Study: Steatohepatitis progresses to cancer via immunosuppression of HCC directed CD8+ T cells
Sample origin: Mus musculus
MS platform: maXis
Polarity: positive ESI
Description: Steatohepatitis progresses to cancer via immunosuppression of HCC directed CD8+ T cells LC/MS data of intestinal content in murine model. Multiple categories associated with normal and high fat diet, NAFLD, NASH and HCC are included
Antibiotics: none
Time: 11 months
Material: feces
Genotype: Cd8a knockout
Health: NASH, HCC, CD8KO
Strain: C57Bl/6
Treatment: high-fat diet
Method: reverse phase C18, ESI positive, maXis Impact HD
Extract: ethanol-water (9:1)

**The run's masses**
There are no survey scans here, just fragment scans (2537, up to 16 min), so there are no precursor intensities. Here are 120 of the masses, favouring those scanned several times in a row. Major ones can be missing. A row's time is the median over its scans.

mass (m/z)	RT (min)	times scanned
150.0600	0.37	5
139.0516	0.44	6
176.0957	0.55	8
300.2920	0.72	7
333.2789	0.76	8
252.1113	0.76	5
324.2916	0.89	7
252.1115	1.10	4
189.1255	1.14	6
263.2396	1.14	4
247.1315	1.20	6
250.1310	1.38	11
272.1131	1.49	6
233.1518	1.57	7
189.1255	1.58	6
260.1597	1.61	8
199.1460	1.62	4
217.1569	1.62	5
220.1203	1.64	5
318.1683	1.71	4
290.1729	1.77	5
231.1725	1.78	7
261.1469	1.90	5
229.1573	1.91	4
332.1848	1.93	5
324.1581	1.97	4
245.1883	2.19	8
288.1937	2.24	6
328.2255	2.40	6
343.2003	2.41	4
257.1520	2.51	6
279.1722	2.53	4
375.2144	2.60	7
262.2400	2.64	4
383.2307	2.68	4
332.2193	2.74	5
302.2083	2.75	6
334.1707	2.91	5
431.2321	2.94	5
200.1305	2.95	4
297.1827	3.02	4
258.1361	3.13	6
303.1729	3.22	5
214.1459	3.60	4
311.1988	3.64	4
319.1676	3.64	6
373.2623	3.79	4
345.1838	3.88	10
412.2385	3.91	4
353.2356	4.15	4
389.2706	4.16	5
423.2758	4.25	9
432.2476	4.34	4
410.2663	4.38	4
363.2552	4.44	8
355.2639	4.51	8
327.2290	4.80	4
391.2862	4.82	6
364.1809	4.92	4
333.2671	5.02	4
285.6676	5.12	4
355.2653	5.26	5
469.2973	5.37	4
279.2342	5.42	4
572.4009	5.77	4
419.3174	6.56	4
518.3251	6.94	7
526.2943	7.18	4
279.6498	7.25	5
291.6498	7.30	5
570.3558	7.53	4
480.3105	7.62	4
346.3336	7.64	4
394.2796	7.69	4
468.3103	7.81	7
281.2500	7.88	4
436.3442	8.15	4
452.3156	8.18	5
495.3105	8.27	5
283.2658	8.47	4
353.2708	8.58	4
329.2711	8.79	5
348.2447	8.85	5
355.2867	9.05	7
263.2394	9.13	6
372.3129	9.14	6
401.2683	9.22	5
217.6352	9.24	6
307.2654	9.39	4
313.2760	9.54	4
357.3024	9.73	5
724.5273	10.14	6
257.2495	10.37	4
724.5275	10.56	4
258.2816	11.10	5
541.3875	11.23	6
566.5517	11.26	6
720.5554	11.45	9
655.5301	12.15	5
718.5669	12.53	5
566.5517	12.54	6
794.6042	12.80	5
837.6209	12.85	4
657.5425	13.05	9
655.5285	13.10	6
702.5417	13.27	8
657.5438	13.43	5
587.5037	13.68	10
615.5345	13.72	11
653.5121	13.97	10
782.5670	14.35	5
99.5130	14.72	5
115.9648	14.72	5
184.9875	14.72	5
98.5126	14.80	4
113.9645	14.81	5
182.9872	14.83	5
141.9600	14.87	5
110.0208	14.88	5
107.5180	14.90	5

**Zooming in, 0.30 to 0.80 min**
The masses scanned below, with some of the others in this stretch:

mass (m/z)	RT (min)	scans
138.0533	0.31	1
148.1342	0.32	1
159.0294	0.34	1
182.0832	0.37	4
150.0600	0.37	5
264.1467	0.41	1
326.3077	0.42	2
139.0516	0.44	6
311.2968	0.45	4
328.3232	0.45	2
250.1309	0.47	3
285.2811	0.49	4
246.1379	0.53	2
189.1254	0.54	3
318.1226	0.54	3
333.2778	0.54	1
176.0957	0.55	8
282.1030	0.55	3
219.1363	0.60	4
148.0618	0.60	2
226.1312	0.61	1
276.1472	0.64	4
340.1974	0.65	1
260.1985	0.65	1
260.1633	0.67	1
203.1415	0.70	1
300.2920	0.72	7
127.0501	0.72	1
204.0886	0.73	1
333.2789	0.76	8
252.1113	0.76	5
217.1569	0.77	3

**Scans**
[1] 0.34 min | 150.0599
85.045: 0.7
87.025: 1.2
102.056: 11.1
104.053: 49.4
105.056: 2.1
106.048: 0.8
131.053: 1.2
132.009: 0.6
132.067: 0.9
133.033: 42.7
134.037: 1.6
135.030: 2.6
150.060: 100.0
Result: Methionine, CSCCC(N)C(=O)O; C5H11NO2S, [M+H]+. No standard was run. Class: Carboxylic acids and derivatives.
Candidates for C5H11NO2S [M+H]+, with the chance of each:
  Methionine, CSCCC(N)C(=O)O 91%
  none of these 9%

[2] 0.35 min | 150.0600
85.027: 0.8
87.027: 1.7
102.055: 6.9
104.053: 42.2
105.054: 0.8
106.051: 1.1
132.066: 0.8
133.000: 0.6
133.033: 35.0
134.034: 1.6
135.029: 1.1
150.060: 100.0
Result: Assigned product ions: 133.033 C5H9O2S+, 104.053 C4H10NS+. Methionine, CSCCC(N)C(=O)O; C5H11NO2S, [M+H]+. No standard was run. Class: Carboxylic acids and derivatives.
Candidates for C5H11NO2S [M+H]+, with the chance of each:
  Methionine, CSCCC(N)C(=O)O 91%
  none of these 9%

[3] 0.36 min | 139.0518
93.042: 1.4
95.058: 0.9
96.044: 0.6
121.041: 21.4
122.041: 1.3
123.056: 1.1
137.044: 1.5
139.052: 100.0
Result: Ion C6H7N2O2+, likely [M+H]+ of C6H6N2O2; structure open.
Candidates for C6H6N2O2 [M+H]+, with the chance of each:
  Urocanic acid, O=C(O)C=Cc1cnc[nH]1 48%
  2-aminonicotinic acid, Nc1ncccc1C(=O)O 5%
  4-aminonicotinic acid, Nc1ccncc1C(=O)O 3%
  none of these 44%

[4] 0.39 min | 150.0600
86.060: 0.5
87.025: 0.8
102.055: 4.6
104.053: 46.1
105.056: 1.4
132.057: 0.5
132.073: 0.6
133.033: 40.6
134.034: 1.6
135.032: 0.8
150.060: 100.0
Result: Methionine, CSCCC(N)C(=O)O; C5H11NO2S, [M+H]+. No standard was run. Class: Carboxylic acids and derivatives.
Candidates for C5H11NO2S [M+H]+, with the chance of each:
  Methionine, CSCCC(N)C(=O)O 91%
  none of these 9%

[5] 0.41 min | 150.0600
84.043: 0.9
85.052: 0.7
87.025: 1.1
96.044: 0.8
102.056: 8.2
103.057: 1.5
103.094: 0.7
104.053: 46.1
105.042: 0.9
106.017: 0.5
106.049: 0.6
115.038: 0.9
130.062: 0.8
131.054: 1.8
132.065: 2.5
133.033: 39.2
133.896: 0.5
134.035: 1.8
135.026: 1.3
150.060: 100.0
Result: Fragment formulas: 133.033 C5H9O2S+, 104.053 C4H10NS+. Methionine, CSCCC(N)C(=O)O; C5H11NO2S, [M+H]+. No standard was run.
Candidates for C5H11NO2S [M+H]+, with the chance of each:
  Methionine, CSCCC(N)C(=O)O 91%
  none of these 9%

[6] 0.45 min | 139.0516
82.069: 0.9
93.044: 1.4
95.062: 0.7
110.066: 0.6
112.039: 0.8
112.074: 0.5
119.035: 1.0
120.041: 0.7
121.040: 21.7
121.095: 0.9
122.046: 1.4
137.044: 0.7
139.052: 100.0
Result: Ion C6H7N2O2+, likely [M+H]+ of C6H6N2O2; structure open.
Candidates for C6H6N2O2 [M+H]+, with the chance of each:
  Urocanic acid, O=C(O)C=Cc1cnc[nH]1 48%
  2-aminonicotinic acid, Nc1ncccc1C(=O)O 5%
  4-aminonicotinic acid, Nc1ccncc1C(=O)O 3%
  none of these 44%

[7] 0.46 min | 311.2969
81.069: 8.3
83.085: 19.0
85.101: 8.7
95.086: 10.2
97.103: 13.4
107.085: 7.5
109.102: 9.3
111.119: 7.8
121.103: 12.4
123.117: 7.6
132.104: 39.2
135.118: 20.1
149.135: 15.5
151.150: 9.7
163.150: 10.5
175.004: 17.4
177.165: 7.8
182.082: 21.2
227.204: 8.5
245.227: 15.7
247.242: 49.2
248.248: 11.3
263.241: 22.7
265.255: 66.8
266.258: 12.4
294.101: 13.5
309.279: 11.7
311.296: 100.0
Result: Ion formula C20H39O2+; adduct and structure open. May be an in-source fragment.

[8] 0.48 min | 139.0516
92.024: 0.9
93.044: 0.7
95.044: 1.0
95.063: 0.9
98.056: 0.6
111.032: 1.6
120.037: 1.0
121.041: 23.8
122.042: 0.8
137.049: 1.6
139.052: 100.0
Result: Ion C6H7N2O2+, likely [M+H]+ of C6H6N2O2; structure open.
Candidates for C6H6N2O2 [M+H]+, with the chance of each:
  Urocanic acid, O=C(O)C=Cc1cnc[nH]1 48%
  2-aminonicotinic acid, Nc1ncccc1C(=O)O 5%
  4-aminonicotinic acid, Nc1ccncc1C(=O)O 3%
  none of these 44%

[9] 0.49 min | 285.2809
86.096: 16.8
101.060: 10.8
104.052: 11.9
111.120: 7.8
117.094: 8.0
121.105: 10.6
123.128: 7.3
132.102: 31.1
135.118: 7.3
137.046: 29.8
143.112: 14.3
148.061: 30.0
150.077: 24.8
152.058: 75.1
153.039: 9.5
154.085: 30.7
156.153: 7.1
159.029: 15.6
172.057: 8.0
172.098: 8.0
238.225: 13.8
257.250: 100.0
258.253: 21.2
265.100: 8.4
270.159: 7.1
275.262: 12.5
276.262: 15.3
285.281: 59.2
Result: Losses from the precursor: C2H4 to 257.250. No confident formula. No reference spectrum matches.

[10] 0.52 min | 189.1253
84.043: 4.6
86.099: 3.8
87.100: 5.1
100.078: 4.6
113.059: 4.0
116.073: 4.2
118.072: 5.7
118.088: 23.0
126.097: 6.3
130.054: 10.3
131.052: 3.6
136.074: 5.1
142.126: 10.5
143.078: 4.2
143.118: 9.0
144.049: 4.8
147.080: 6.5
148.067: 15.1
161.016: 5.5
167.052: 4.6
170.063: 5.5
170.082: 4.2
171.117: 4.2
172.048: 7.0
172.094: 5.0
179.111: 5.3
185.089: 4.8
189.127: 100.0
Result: Losses from the precursor: C3H6 to 147.080. Small ions: 118.088 C5H12NO2+. No confident formula. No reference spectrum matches.

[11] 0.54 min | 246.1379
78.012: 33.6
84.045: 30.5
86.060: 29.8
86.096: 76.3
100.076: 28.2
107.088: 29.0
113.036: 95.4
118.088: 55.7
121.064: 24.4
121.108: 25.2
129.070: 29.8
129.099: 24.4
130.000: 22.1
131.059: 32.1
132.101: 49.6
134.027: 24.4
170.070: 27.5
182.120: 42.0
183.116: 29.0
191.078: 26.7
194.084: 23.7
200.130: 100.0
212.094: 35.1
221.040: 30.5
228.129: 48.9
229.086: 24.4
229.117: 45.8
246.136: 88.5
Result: Losses from the precursor: CH2O2 + H2O to 182.120. Small ions: 86.096 C5H12N+, 86.060 C4H8NO+, 84.045 C4H6NO+. Commonly read as 86.096 (leucine or isoleucine immonium), 84.045 (glutamate or glutamine fragment), though other structures fit. No confident formula. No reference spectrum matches.

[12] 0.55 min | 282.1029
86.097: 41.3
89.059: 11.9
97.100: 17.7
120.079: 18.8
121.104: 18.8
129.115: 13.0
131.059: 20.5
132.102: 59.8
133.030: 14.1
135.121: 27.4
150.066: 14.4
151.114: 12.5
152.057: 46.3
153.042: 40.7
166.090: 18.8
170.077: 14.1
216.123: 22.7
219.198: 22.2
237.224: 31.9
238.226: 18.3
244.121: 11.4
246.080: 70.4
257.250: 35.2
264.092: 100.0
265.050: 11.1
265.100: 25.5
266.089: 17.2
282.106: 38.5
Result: Losses from the precursor: H2O to 264.092. Small ions: 151.114 C10H15O+, 86.097 C5H12N+. Commonly read as 86.097 (leucine or isoleucine immonium), though other structures fit. No confident formula. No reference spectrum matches.

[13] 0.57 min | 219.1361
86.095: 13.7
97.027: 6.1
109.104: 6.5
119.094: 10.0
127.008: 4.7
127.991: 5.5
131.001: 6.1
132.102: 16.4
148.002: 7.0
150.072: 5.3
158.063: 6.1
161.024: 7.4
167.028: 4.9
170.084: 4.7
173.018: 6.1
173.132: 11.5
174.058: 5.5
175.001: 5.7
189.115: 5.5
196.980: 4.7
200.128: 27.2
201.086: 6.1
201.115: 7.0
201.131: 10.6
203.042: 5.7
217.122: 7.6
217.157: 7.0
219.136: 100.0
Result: Losses from the precursor: CH2O2 to 173.132. Ion formula C9H19N2O4+; adduct and structure open. A better scan would help confirm this.

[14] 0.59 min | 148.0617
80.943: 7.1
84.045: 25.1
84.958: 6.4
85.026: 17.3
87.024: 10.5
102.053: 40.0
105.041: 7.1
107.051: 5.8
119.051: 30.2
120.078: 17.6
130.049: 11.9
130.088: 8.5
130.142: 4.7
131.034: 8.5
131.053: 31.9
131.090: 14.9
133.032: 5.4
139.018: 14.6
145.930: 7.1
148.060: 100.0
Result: Losses from the precursor: NH3 to 131.034, CH2O2 + H2O to 84.045. Ion C5H10NO4+, likely [M+H]+ of C5H9NO4; structure open.

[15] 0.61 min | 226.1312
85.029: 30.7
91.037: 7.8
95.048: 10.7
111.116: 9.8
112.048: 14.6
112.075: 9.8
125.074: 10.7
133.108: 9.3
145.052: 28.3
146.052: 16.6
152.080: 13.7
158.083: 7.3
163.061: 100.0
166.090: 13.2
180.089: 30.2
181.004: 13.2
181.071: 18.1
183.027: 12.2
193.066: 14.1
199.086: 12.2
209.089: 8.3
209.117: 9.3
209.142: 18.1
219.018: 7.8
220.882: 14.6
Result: Losses from the precursor: C2H6O to 180.089. Ion formula C8H20NO6+; adduct and structure open. A better scan would help confirm this.

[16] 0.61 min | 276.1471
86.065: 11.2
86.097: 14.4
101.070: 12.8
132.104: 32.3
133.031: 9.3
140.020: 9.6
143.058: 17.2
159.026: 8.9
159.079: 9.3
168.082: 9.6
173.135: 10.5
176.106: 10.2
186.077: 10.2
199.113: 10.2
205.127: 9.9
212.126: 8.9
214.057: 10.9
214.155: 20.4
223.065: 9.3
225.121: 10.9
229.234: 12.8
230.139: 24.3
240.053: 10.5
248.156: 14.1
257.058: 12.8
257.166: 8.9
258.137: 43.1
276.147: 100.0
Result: Losses from the precursor: H2O to 258.137. Best ion formula, uncertain: C12H22NO6+. A better scan would help confirm this.

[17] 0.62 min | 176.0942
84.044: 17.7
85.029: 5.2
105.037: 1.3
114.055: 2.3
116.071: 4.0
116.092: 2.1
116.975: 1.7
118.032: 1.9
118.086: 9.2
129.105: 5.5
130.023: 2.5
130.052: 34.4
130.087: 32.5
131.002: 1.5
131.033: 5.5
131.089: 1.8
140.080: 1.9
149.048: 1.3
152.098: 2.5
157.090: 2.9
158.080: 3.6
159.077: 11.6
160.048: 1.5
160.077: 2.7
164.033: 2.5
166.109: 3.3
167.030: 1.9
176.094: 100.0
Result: Losses from the precursor: C2H6O to 130.052. Assigned product ions: 130.087 C6H12NO2+, 130.052 C5H8NO3+. [M+H]+ of C7H13NO4; best candidate, uncertain: Poly(gamma-ethyl L-glutamate), CCOC(=O)CCC(N)C(=O)O. Class: Carboxylic acids and derivatives.
Candidates for C7H13NO4 [M+H]+, with the chance of each:
  Poly(gamma-ethyl L-glutamate), CCOC(=O)CCC(N)C(=O)O 57%
  2-(ethylamino)pentanedioic acid, CCNC(CCC(=O)O)C(=O)O 4%
  4-amino-5-ethoxy-5-oxopentanoic acid, CCOC(=O)C(N)CCC(=O)O 3%
  none of these 36%

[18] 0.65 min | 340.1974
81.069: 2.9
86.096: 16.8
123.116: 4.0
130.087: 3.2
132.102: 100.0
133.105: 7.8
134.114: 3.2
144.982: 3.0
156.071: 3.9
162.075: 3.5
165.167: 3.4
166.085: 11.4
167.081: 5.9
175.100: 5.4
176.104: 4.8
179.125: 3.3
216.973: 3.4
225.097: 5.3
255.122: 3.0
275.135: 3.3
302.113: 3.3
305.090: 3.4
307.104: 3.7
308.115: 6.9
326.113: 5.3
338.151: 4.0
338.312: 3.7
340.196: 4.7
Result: Small ions: 86.096 C5H12N+. Commonly read as 86.096 (leucine or isoleucine immonium), though other structures fit. Candidate ion formulas, none certain: C14H30NO8+, score 0.39. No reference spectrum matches.

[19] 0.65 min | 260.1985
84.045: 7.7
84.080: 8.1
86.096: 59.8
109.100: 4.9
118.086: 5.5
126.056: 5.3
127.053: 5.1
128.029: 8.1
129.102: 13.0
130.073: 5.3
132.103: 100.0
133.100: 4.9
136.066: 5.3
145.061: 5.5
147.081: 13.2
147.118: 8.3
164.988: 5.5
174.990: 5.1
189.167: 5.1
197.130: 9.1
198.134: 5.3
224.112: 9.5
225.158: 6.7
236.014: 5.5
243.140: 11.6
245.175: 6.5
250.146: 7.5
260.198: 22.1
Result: Tentatively Lysyl-Isoleucine, CCC(C)C(NC(=O)C(N)CCCCN)C(=O)O or a related isomer (C12H25N3O3, [M+H]+). Class: Carboxylic acids and derivatives. A better scan would help confirm this.

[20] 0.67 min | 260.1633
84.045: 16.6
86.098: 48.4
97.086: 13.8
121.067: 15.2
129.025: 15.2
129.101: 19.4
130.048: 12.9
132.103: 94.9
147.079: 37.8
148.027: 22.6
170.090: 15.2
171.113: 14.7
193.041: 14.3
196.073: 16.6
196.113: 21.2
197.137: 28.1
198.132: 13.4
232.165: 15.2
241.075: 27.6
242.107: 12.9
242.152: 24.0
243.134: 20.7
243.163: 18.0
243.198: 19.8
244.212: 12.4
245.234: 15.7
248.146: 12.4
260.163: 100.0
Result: Losses from the precursor: H2O to 242.152. Best ion formula, uncertain: C11H22N3O4+. A better scan would help confirm this.

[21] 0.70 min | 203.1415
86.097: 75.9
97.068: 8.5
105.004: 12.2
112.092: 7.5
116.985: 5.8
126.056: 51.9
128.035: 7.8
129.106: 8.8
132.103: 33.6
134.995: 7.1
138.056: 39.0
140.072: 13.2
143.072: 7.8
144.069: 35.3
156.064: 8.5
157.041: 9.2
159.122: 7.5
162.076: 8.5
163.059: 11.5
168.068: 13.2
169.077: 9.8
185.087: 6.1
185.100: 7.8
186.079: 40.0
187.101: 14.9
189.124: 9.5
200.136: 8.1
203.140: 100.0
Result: Losses from the precursor: C3H9N to 144.069. Ion formula C9H19N2O3+; adduct and structure open. A better scan would help confirm this.

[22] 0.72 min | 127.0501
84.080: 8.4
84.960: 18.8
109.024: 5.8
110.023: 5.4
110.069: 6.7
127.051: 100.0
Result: Losses from the precursor: NH3 to 110.023. Best ion formula, uncertain: C5H7N2O2+. A better scan would help confirm this.

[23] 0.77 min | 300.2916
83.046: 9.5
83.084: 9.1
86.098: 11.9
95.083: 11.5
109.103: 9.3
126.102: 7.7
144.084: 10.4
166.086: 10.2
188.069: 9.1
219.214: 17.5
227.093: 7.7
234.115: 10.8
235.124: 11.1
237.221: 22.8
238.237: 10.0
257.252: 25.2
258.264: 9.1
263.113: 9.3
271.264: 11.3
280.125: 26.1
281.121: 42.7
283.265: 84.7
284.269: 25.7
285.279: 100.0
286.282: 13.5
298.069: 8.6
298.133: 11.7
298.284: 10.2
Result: Losses from the precursor: NH3 to 283.265. Best ion formula, uncertain: C18H38NO2+.

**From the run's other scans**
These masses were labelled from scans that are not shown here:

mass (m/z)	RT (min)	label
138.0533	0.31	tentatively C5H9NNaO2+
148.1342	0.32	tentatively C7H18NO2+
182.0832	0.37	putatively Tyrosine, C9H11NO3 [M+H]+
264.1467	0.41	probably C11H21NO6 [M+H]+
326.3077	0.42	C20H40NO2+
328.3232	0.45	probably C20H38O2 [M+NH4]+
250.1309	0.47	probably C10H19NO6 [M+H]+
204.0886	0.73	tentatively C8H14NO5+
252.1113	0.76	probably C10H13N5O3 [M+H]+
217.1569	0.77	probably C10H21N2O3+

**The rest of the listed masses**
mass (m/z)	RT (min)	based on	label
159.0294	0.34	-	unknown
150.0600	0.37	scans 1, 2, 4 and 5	Methionine, C5H11NO2S [M+H]+
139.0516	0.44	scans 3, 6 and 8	probably C6H6N2O2 [M+H]+
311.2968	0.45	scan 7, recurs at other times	C20H39O2+ (perhaps background, or a peak's tail)
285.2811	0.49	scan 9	unknown
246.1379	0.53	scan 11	unknown
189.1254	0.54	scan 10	unknown
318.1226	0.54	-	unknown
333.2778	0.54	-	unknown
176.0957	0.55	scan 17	tentatively Poly(gamma-ethyl L-glutamate), C7H13NO4 [M+H]+
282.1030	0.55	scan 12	unknown
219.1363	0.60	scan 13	probably C9H19N2O4+
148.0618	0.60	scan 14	probably C5H9NO4 [M+H]+
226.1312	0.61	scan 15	probably C8H20NO6+
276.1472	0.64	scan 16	tentatively C12H22NO6+
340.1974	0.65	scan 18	unknown
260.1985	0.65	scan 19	tentatively Lysyl-Isoleucine or an isomer, C12H25N3O3 [M+H]+
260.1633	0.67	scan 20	tentatively C11H22N3O4+
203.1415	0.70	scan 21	probably C9H19N2O3+
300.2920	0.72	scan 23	tentatively C18H38NO2+
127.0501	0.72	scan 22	tentatively C5H7N2O2+
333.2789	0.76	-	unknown